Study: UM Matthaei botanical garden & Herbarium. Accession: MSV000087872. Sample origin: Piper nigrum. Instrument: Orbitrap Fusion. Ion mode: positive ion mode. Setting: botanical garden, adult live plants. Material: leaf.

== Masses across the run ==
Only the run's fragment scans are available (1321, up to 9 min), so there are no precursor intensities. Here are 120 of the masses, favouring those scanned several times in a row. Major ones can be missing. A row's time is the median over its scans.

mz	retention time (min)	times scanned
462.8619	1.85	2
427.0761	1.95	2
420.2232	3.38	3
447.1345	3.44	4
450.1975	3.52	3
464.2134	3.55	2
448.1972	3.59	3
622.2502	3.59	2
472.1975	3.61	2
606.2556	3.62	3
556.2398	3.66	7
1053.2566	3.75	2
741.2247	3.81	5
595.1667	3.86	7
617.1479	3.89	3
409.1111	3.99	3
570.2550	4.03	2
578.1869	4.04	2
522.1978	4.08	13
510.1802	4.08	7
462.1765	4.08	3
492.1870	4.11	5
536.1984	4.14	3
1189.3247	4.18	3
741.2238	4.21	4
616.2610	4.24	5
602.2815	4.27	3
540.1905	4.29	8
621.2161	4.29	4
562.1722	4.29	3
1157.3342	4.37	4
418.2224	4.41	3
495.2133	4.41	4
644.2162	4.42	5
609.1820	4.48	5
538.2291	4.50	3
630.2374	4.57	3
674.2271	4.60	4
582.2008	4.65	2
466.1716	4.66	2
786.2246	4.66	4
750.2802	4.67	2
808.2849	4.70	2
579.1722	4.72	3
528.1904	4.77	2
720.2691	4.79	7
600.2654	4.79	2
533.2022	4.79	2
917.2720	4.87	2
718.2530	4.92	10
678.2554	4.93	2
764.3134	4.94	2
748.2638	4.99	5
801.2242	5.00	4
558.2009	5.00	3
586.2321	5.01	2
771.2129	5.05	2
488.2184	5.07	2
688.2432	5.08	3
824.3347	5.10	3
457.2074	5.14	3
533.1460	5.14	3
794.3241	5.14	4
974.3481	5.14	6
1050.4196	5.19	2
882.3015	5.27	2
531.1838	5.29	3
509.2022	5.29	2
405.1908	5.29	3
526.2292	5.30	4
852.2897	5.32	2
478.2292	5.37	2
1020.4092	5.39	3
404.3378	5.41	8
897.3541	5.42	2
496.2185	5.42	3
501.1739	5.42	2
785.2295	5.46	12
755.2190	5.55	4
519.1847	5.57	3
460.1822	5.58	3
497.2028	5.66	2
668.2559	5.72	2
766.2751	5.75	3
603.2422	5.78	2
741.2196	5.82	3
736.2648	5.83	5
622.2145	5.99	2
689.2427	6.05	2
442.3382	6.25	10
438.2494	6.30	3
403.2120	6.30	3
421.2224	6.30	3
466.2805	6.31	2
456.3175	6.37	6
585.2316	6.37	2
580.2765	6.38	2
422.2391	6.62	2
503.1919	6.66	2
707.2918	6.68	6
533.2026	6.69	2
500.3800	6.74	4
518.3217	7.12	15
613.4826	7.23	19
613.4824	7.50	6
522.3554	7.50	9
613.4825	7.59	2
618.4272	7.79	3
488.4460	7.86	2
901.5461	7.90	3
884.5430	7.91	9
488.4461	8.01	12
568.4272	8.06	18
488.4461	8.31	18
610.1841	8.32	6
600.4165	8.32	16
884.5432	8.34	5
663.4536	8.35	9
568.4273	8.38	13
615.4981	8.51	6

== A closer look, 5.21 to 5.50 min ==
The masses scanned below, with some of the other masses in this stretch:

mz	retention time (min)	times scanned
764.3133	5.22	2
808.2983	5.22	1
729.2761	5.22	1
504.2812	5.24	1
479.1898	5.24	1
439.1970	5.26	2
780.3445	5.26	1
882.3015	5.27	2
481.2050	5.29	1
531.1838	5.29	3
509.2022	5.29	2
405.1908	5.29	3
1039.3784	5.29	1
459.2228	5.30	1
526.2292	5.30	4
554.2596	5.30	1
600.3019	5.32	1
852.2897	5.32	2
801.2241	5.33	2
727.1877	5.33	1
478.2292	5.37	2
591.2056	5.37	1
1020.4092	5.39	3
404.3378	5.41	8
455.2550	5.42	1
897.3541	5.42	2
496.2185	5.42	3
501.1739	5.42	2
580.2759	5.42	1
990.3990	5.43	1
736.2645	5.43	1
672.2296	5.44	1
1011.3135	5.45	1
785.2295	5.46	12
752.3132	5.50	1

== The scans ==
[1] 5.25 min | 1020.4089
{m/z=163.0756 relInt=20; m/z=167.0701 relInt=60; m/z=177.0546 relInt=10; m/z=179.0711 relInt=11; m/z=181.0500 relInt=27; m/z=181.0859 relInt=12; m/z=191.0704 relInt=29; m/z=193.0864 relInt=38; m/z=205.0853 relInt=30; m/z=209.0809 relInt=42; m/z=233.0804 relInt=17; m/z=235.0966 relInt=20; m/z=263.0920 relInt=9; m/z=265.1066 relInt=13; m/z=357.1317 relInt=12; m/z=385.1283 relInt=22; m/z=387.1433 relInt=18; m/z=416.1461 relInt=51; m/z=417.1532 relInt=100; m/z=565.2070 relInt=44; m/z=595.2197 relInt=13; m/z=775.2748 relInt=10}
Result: Ion formula C49H66NO22+; adduct and structure open. Estimated probability 0.99.
Annotated peaks:
163.0756 C10H11O2+
167.0701 C9H11O3+
177.0546 C10H9O3+
179.0711 C10H11O3+
181.0500 C9H9O4+
181.0859 C10H13O3+
191.0704 C11H11O3+
193.0864 C11H13O3+
205.0853 C12H13O3+
209.0809 C11H13O4+
233.0804 C13H13O4+
235.0966 C13H15O4+
263.0920 C14H15O5+
265.1066 C14H17O5+
385.1283 C21H21O7+
387.1433 C21H23O7+
416.1461 C32H18N+
417.1532 C22H25O8+
565.2070 C31H33O10+
595.2197 C32H35O11+

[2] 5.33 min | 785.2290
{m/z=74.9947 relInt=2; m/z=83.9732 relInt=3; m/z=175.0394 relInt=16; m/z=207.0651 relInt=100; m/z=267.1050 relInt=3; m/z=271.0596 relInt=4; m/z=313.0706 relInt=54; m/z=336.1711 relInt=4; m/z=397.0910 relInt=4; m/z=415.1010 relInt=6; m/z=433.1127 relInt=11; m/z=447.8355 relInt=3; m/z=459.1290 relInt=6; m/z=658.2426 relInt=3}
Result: C38H41O18+; most likely C38H40O18 as [M+H]+. No structure assigned. Estimated probability 0.99. Likely class: Flavonoids.
Annotated peaks:
175.0394 C10H7O3+
207.0651 C11H11O4+
271.0596 C15H11O5+
313.0706 C17H13O6+
397.0910 C21H17O8+
415.1010 C21H19O9+
433.1127 C21H21O10+
459.1290 C23H23O10+

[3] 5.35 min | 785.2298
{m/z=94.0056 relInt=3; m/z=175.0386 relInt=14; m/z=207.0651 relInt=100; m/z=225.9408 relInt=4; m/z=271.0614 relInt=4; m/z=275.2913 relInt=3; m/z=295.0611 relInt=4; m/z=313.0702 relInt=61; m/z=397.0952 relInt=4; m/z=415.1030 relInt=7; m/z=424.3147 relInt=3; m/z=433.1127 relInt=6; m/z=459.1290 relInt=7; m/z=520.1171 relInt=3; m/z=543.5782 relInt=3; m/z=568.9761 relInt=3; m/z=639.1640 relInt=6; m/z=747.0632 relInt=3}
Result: C38H41O18+; most likely C38H40O18 as [M+H]+. No structure assigned. Estimated probability 0.99. Likely class: Flavonoids.
Annotated peaks:
175.0386 C10H7O3+
207.0651 C11H11O4+
271.0614 C15H11O5+
313.0702 C17H13O6+
415.1030 C21H19O9+
433.1127 C21H21O10+
459.1290 C23H23O10+

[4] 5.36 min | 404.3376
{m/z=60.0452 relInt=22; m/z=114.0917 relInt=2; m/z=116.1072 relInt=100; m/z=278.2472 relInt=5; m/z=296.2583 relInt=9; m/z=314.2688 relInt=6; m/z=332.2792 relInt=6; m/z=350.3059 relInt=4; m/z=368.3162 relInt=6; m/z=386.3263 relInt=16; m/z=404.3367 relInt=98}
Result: C22H46NO5+; most likely C22H45NO5 as [M+H]+. No structure assigned. Estimated probability 0.95.
Annotated peaks:
60.0452 C2H6NO+
116.1072 C6H14NO+
314.2688 C18H36NO3+ (C4H10O2 lost)
332.2792 C18H38NO4+ (C4H8O lost)
368.3162 C22H42NO3+ (2 H2O lost)
386.3263 C22H44NO4+ (H2O lost)
404.3367 C22H46NO5+ (precursor)

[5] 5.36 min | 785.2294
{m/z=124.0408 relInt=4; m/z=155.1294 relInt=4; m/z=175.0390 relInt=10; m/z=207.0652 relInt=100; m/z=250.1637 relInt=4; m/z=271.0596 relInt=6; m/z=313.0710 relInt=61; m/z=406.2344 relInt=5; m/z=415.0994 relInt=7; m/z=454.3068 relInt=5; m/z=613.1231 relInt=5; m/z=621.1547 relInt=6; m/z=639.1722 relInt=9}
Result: C38H41O18+; most likely C38H40O18 as [M+H]+. No structure assigned. Estimated probability 0.98.
Annotated peaks:
175.0390 C10H7O3+
207.0652 C11H11O4+
271.0596 C15H11O5+
313.0710 C17H13O6+
639.1722 C32H31O14+ (C6H10O4 lost)

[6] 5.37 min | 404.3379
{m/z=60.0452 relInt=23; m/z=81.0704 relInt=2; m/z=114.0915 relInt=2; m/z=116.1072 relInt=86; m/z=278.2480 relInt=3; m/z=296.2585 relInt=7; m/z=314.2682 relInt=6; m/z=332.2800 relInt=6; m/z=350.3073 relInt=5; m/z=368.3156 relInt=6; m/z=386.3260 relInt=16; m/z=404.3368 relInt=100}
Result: C22H46NO5+; most likely C22H45NO5 as [M+H]+. No structure assigned. Estimated probability 0.95.
Annotated peaks:
60.0452 C2H6NO+
116.1072 C6H14NO+
314.2682 C18H36NO3+ (C4H10O2 lost)
332.2800 C18H38NO4+ (C4H8O lost)
350.3073 C22H40NO2+ (3 H2O lost)
368.3156 C22H42NO3+ (2 H2O lost)
386.3260 C22H44NO4+ (H2O lost)
404.3368 C22H46NO5+ (precursor)

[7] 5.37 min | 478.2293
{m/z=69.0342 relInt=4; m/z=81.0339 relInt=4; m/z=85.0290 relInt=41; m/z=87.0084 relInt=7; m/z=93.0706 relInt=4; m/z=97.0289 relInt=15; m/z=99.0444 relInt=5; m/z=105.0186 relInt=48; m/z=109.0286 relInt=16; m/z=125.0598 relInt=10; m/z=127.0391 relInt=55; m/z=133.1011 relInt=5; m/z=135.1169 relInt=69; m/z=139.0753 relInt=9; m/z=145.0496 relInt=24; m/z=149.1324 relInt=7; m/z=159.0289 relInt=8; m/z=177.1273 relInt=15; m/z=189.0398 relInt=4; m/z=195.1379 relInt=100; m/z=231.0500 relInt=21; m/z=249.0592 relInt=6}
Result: C21H36NO11+; most likely C21H32O11 as [M+NH4]+. No structure assigned. Estimated probability 0.99.
Ranked candidates for C21H32O11 [M+NH4]+:
12% CCC=CCC1C(CC(=O)O)CCC1OC1OC(COC(=O)CC(=O)O)C(O)C(O)C1O (in silico)
88% none of these
Annotated peaks:
69.0342 C4H5O+
81.0339 C5H5O+
85.0290 C4H5O2+
87.0084 C3H3O3+
97.0289 C5H5O2+
99.0444 C5H7O2+
105.0186 C3H5O4+
109.0286 C6H5O2+
125.0598 C7H9O2+
127.0391 C6H7O3+
133.1011 C10H13+
135.1169 C10H15+
139.0753 C8H11O2+
145.0496 C6H9O4+
149.1324 C11H17+
159.0289 C6H7O5+
177.1273 C12H17O+
189.0398 C7H9O6+
195.1379 C12H19O2+
231.0500 C9H11O7+

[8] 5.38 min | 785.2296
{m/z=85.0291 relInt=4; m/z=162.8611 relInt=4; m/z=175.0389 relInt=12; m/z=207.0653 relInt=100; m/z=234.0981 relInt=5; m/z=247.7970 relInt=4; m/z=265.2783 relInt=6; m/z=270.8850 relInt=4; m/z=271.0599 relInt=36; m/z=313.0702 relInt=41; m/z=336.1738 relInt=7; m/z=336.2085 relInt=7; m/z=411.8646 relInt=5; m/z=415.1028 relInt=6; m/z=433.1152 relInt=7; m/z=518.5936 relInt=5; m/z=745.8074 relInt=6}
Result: C38H41O18+; most likely C38H40O18 as [M+H]+. No structure assigned. Estimated probability 0.95.
Annotated peaks:
85.0291 C4H5O2+
175.0389 C10H7O3+
207.0653 C11H11O4+
271.0599 C15H11O5+
313.0702 C17H13O6+
415.1028 C21H19O9+
433.1152 C21H21O10+

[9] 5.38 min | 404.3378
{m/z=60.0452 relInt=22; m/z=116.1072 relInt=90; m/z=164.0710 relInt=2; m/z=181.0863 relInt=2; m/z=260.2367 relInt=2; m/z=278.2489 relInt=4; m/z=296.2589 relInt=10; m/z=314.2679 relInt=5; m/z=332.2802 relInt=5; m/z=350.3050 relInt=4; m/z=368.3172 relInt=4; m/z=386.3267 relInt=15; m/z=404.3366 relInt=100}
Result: C22H46NO5+; most likely C22H45NO5 as [M+H]+. No structure assigned. Estimated probability 0.95.
Annotated peaks:
60.0452 C2H6NO+
116.1072 C6H14NO+
314.2679 C18H36NO3+ (C4H10O2 lost)
332.2802 C18H38NO4+ (C4H8O lost)
350.3050 C22H40NO2+ (3 H2O lost)
368.3172 C22H42NO3+ (2 H2O lost)
386.3267 C22H44NO4+ (H2O lost)
404.3366 C22H46NO5+ (precursor)

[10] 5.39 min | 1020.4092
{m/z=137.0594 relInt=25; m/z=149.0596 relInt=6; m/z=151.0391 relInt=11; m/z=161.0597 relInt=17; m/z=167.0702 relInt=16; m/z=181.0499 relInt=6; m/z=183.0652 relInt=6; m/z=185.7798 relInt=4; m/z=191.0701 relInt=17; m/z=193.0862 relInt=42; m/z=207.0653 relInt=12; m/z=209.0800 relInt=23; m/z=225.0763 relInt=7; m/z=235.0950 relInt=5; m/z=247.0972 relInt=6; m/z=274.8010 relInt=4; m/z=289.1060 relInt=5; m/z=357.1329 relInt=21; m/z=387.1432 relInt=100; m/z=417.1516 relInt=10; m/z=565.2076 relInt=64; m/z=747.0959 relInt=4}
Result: C49H66NO22+; most likely C49H62O22 as [M+NH4]+. No structure assigned. Estimated probability 0.93.
Annotated peaks:
137.0594 C8H9O2+
149.0596 C9H9O2+
151.0391 C8H7O3+
161.0597 C10H9O2+
167.0702 C9H11O3+
181.0499 C9H9O4+
183.0652 C9H11O4+
191.0701 C11H11O3+
193.0862 C11H13O3+
207.0653 C11H11O4+
225.0763 C11H13O5+
247.0972 C14H15O4+
289.1060 C16H17O5+
357.1329 C20H21O6+
387.1432 C21H23O7+
417.1516 C32H19N+•
565.2076 C31H33O10+

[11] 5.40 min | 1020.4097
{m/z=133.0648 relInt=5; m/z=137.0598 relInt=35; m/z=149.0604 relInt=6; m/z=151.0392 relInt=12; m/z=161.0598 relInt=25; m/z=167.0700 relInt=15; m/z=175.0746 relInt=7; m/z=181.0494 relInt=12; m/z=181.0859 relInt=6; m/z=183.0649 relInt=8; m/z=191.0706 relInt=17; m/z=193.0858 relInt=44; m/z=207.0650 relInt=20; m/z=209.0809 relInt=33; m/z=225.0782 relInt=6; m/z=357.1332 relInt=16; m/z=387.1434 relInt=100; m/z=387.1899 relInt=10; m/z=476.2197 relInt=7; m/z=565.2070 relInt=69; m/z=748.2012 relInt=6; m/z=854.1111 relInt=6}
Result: C49H66NO22+; most likely C49H62O22 as [M+NH4]+. No structure assigned. Estimated probability 0.93.
Annotated peaks:
133.0648 C9H9O+
137.0598 C8H9O2+
149.0604 C9H9O2+
151.0392 C8H7O3+
161.0598 C10H9O2+
167.0700 C9H11O3+
175.0746 C11H11O2+
181.0494 C9H9O4+
181.0859 C10H13O3+
183.0649 C9H11O4+
191.0706 C11H11O3+
193.0858 C11H13O3+
207.0650 C11H11O4+
209.0809 C11H13O4+
357.1332 C20H21O6+
387.1434 C21H23O7+
565.2070 C31H33O10+

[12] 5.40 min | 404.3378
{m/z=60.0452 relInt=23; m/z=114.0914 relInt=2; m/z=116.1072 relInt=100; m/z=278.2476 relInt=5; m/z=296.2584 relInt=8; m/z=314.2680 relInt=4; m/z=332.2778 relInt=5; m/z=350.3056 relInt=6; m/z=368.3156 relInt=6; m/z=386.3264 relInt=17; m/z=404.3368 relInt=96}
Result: C22H46NO5+; most likely C22H45NO5 as [M+H]+. No structure assigned. Estimated probability 0.95.
Annotated peaks:
60.0452 C2H6NO+
116.1072 C6H14NO+
314.2680 C18H36NO3+ (C4H10O2 lost)
350.3056 C22H40NO2+ (3 H2O lost)
368.3156 C22H42NO3+ (2 H2O lost)
386.3264 C22H44NO4+ (H2O lost)
404.3368 C22H46NO5+ (precursor)

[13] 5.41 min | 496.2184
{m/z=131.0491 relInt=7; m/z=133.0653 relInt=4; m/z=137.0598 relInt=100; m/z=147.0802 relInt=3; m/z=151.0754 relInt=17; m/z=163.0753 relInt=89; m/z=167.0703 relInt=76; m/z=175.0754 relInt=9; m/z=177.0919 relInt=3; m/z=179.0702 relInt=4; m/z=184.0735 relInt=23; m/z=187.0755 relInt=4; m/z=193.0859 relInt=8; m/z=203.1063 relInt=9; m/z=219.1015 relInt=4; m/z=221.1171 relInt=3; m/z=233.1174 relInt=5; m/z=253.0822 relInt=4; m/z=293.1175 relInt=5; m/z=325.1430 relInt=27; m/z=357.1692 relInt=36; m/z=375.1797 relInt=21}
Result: C24H34NO10+; most likely C24H30O10 as [M+NH4]+. No structure assigned. Estimated probability 0.96.
Annotated peaks:
131.0491 C9H7O+
137.0598 C8H9O2+
151.0754 C9H11O2+
163.0753 C10H11O2+
167.0703 C9H11O3+
175.0754 C11H11O2+
179.0702 C10H11O3+
193.0859 C11H13O3+
203.1063 C13H15O2+
233.1174 C14H17O3+
357.1692 C21H25O5+ (C3H9NO5 lost)
375.1797 C21H27O6+ (C3H7NO4 lost)

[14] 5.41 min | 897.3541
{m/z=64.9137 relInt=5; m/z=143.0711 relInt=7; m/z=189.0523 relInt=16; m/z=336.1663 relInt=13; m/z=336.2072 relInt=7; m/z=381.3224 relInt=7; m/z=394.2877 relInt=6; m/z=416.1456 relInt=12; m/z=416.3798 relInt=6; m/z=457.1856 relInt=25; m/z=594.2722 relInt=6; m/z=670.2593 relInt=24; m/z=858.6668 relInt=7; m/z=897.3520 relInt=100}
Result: C44H58NaO18+; most likely C44H58O18 as [M+Na]+. No structure assigned. A better scan would help confirm this. Estimated probability 0.75.
Ranked candidates for C44H58O18 [M+Na]+:
14% COc1cc(C(O)C(CO)Oc2c(OC)cc(CC(CO)C(CO)Cc3cc(OC)c(OC(CO)C(O)c4cc(OC)c(O)c(OC)c4)c(OC)c3)cc2OC)cc(OC)c1O (in silico)
86% none of these
Annotated peaks:
143.0711 C7H11O3+
189.0523 C9H10NaO3+
394.2877 C27H38O2+•
670.2593 C33H43NaO13+•
897.3520 C44H58NaO18+ (precursor)

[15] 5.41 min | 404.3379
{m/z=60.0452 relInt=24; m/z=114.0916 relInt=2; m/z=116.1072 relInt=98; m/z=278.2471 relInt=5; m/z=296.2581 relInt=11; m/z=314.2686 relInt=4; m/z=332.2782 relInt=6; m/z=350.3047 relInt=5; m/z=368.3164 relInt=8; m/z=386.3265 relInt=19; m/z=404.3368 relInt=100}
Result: C22H46NO5+; most likely C22H45NO5 as [M+H]+. No structure assigned. Estimated probability 0.95.
Annotated peaks:
60.0452 C2H6NO+
116.1072 C6H14NO+
314.2686 C18H36NO3+ (C4H10O2 lost)
350.3047 C22H40NO2+ (3 H2O lost)
368.3164 C22H42NO3+ (2 H2O lost)
386.3265 C22H44NO4+ (H2O lost)
404.3368 C22H46NO5+ (precursor)

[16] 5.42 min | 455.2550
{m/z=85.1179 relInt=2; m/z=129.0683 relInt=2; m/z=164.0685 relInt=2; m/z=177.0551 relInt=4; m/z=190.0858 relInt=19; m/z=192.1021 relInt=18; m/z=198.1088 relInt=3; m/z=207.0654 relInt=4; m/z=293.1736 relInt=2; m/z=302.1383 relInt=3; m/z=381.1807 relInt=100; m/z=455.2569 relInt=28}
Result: C26H35N2O5+; most likely C26H34N2O5 as [M+H]+. No structure assigned. A better scan would help confirm this. Estimated probability 0.84.
Annotated peaks:
190.0858 C11H12NO2+
192.1021 C11H14NO2+
381.1807 C22H25N2O4+ (C4H10O lost)
455.2569 C26H35N2O5+ (precursor)

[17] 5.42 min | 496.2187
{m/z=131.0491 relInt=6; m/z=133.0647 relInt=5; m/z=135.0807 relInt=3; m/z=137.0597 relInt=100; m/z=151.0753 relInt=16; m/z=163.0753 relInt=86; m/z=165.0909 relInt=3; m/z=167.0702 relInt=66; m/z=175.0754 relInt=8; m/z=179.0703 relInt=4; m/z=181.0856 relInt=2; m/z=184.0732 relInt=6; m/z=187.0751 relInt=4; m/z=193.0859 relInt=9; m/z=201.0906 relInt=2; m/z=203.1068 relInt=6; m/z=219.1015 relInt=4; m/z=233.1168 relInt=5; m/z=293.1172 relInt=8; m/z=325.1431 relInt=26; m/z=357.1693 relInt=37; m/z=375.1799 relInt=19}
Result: C24H34NO10+; most likely C24H30O10 as [M+NH4]+. No structure assigned. Estimated probability 0.96.
Annotated peaks:
131.0491 C9H7O+
133.0647 C9H9O+
137.0597 C8H9O2+
151.0753 C9H11O2+
163.0753 C10H11O2+
167.0702 C9H11O3+
175.0754 C11H11O2+
179.0703 C10H11O3+
187.0751 C12H11O2+
193.0859 C11H13O3+
203.1068 C13H15O2+
233.1168 C14H17O3+
357.1693 C21H25O5+ (C3H9NO5 lost)
375.1799 C21H27O6+ (C3H7NO4 lost)

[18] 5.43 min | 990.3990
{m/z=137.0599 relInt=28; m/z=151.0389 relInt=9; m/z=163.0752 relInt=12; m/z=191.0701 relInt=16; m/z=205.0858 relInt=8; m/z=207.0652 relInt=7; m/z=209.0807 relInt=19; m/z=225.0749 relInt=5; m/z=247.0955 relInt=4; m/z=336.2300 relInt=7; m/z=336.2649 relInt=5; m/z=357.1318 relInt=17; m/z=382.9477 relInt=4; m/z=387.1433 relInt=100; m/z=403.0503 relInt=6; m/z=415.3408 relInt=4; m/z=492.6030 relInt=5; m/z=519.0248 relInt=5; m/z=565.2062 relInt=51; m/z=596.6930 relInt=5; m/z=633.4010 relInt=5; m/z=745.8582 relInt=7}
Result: C48H64NO21+; most likely C48H60O21 as [M+NH4]+. No structure assigned. Estimated probability 0.77.
Annotated peaks:
137.0599 C8H9O2+
151.0389 C8H7O3+
163.0752 C10H11O2+
191.0701 C11H11O3+
205.0858 C12H13O3+
207.0652 C11H11O4+
209.0807 C11H13O4+
387.1433 C21H23O7+
403.0503 C15H15O13+
415.3408 C24H47O5+
519.0248 C18H15O18+
565.2062 C31H33O10+
633.4010 C36H57O9+

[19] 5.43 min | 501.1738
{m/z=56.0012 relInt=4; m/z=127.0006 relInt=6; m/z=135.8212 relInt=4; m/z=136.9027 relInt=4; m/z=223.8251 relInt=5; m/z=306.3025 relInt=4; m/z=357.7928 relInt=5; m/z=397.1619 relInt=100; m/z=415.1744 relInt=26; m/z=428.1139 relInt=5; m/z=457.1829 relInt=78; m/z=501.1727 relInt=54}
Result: Appears at about the same time as scan 13, and together they fit one molecule, C24H30O10, as [M+NH4]+ there and [M+Na]+ here. So this ion is probably C24H30NaO10+.
Annotated peaks:
127.0006 C3H4NaO4+
397.1619 C21H26NaO6+ (C3H4O4 lost)
415.1744 C21H28NaO7+ (C3H2O3 lost)
457.1829 C23H30NaO8+ (CO2 lost)
501.1727 C24H30NaO10+ (precursor)

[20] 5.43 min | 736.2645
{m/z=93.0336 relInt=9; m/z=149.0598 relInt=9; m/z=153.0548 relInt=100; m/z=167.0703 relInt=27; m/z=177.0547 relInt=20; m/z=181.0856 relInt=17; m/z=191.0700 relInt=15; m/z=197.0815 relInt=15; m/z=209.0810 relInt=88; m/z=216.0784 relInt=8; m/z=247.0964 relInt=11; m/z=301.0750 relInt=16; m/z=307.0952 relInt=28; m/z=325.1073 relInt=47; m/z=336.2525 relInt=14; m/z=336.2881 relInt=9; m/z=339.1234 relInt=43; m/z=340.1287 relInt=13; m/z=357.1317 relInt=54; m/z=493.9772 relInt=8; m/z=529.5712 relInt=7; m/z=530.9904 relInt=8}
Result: By mass alone: 153.0548 C8H9O3+, 93.0336 C6H5O+. Formula candidates: C29H47NNaO19+, score 0.10.

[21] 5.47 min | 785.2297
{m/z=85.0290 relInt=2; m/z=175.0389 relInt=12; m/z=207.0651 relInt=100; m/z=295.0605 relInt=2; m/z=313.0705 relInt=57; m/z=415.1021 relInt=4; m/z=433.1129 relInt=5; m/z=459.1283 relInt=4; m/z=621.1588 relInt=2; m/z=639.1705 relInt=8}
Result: C38H41O18+; most likely C38H40O18 as [M+H]+. No structure assigned. Estimated probability 1.00.
Annotated peaks:
175.0389 C10H7O3+
207.0651 C11H11O4+
313.0705 C17H13O6+
433.1129 C21H21O10+
459.1283 C23H23O10+
639.1705 C32H31O14+ (C6H10O4 lost)

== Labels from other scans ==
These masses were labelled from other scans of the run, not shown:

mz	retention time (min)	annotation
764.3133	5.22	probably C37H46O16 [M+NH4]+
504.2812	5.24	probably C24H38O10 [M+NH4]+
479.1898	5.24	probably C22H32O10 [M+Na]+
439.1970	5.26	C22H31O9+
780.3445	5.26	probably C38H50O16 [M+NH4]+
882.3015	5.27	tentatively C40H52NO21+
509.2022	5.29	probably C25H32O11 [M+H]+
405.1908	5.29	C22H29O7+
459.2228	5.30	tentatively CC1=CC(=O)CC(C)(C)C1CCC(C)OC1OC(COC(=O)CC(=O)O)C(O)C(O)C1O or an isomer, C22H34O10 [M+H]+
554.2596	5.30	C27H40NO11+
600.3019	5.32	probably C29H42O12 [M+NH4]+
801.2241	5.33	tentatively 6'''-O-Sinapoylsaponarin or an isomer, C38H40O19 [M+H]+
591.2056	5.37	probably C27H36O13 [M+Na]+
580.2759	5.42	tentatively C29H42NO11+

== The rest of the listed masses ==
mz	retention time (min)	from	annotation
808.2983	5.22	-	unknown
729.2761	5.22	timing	probably [M+H-H2O]+ of the molecule that gives 764.3133 (C37H46O16)
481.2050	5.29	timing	probably [M+Na]+ of the molecule that gives 459.2228 (C22H34O10)
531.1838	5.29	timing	probably [M+Na]+ of the molecule that gives 509.2022 (C25H32O11)
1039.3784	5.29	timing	probably [2M+Na]+ of the molecule that gives 509.2022 (C25H32O11)
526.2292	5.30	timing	probably [M+NH4]+ of the molecule that gives 509.2022 (C25H32O11)
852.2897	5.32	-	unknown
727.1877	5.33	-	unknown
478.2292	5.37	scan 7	probably C21H32O11 [M+NH4]+
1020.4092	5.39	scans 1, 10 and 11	probably C49H62O22 [M+NH4]+
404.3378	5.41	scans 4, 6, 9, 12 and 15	probably C22H45NO5 [M+H]+
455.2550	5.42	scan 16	probably C26H34N2O5 [M+H]+
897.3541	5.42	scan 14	probably C44H58O18 [M+Na]+
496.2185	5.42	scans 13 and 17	probably C24H30O10 [M+NH4]+
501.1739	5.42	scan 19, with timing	probably [M+Na]+ of the molecule that gives 496.2185 (C24H30O10)
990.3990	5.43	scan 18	probably C48H60O21 [M+NH4]+
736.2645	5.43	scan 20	unknown
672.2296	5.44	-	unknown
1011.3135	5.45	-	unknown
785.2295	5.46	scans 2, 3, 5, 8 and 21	probably C38H40O18 [M+H]+
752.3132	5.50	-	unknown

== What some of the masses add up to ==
- At 5.22 min, 2 masses probably come from one molecule, C37H46O16: 764.3133 [M+NH4]+ and 729.2761 [M+H-H2O]+.
- At 5.29 min, 4 masses probably come from one molecule, C25H32O11: 509.2022 [M+H]+, 531.1838 [M+Na]+, 526.2292 [M+NH4]+ and 1039.3784 [2M+Na]+.
- At 5.30 min, 2 masses probably come from one molecule, tentatively CC1=CC(=O)CC(C)(C)C1CCC(C)OC1OC(COC(=O)CC(=O)O)C(O)C(O)C1O or an isomer (C22H34O10): 459.2228 [M+H]+ and 481.2050 [M+Na]+.
- At 5.42 min, 2 masses probably come from one molecule, C24H30O10: 496.2185 [M+NH4]+ and 501.1739 [M+Na]+.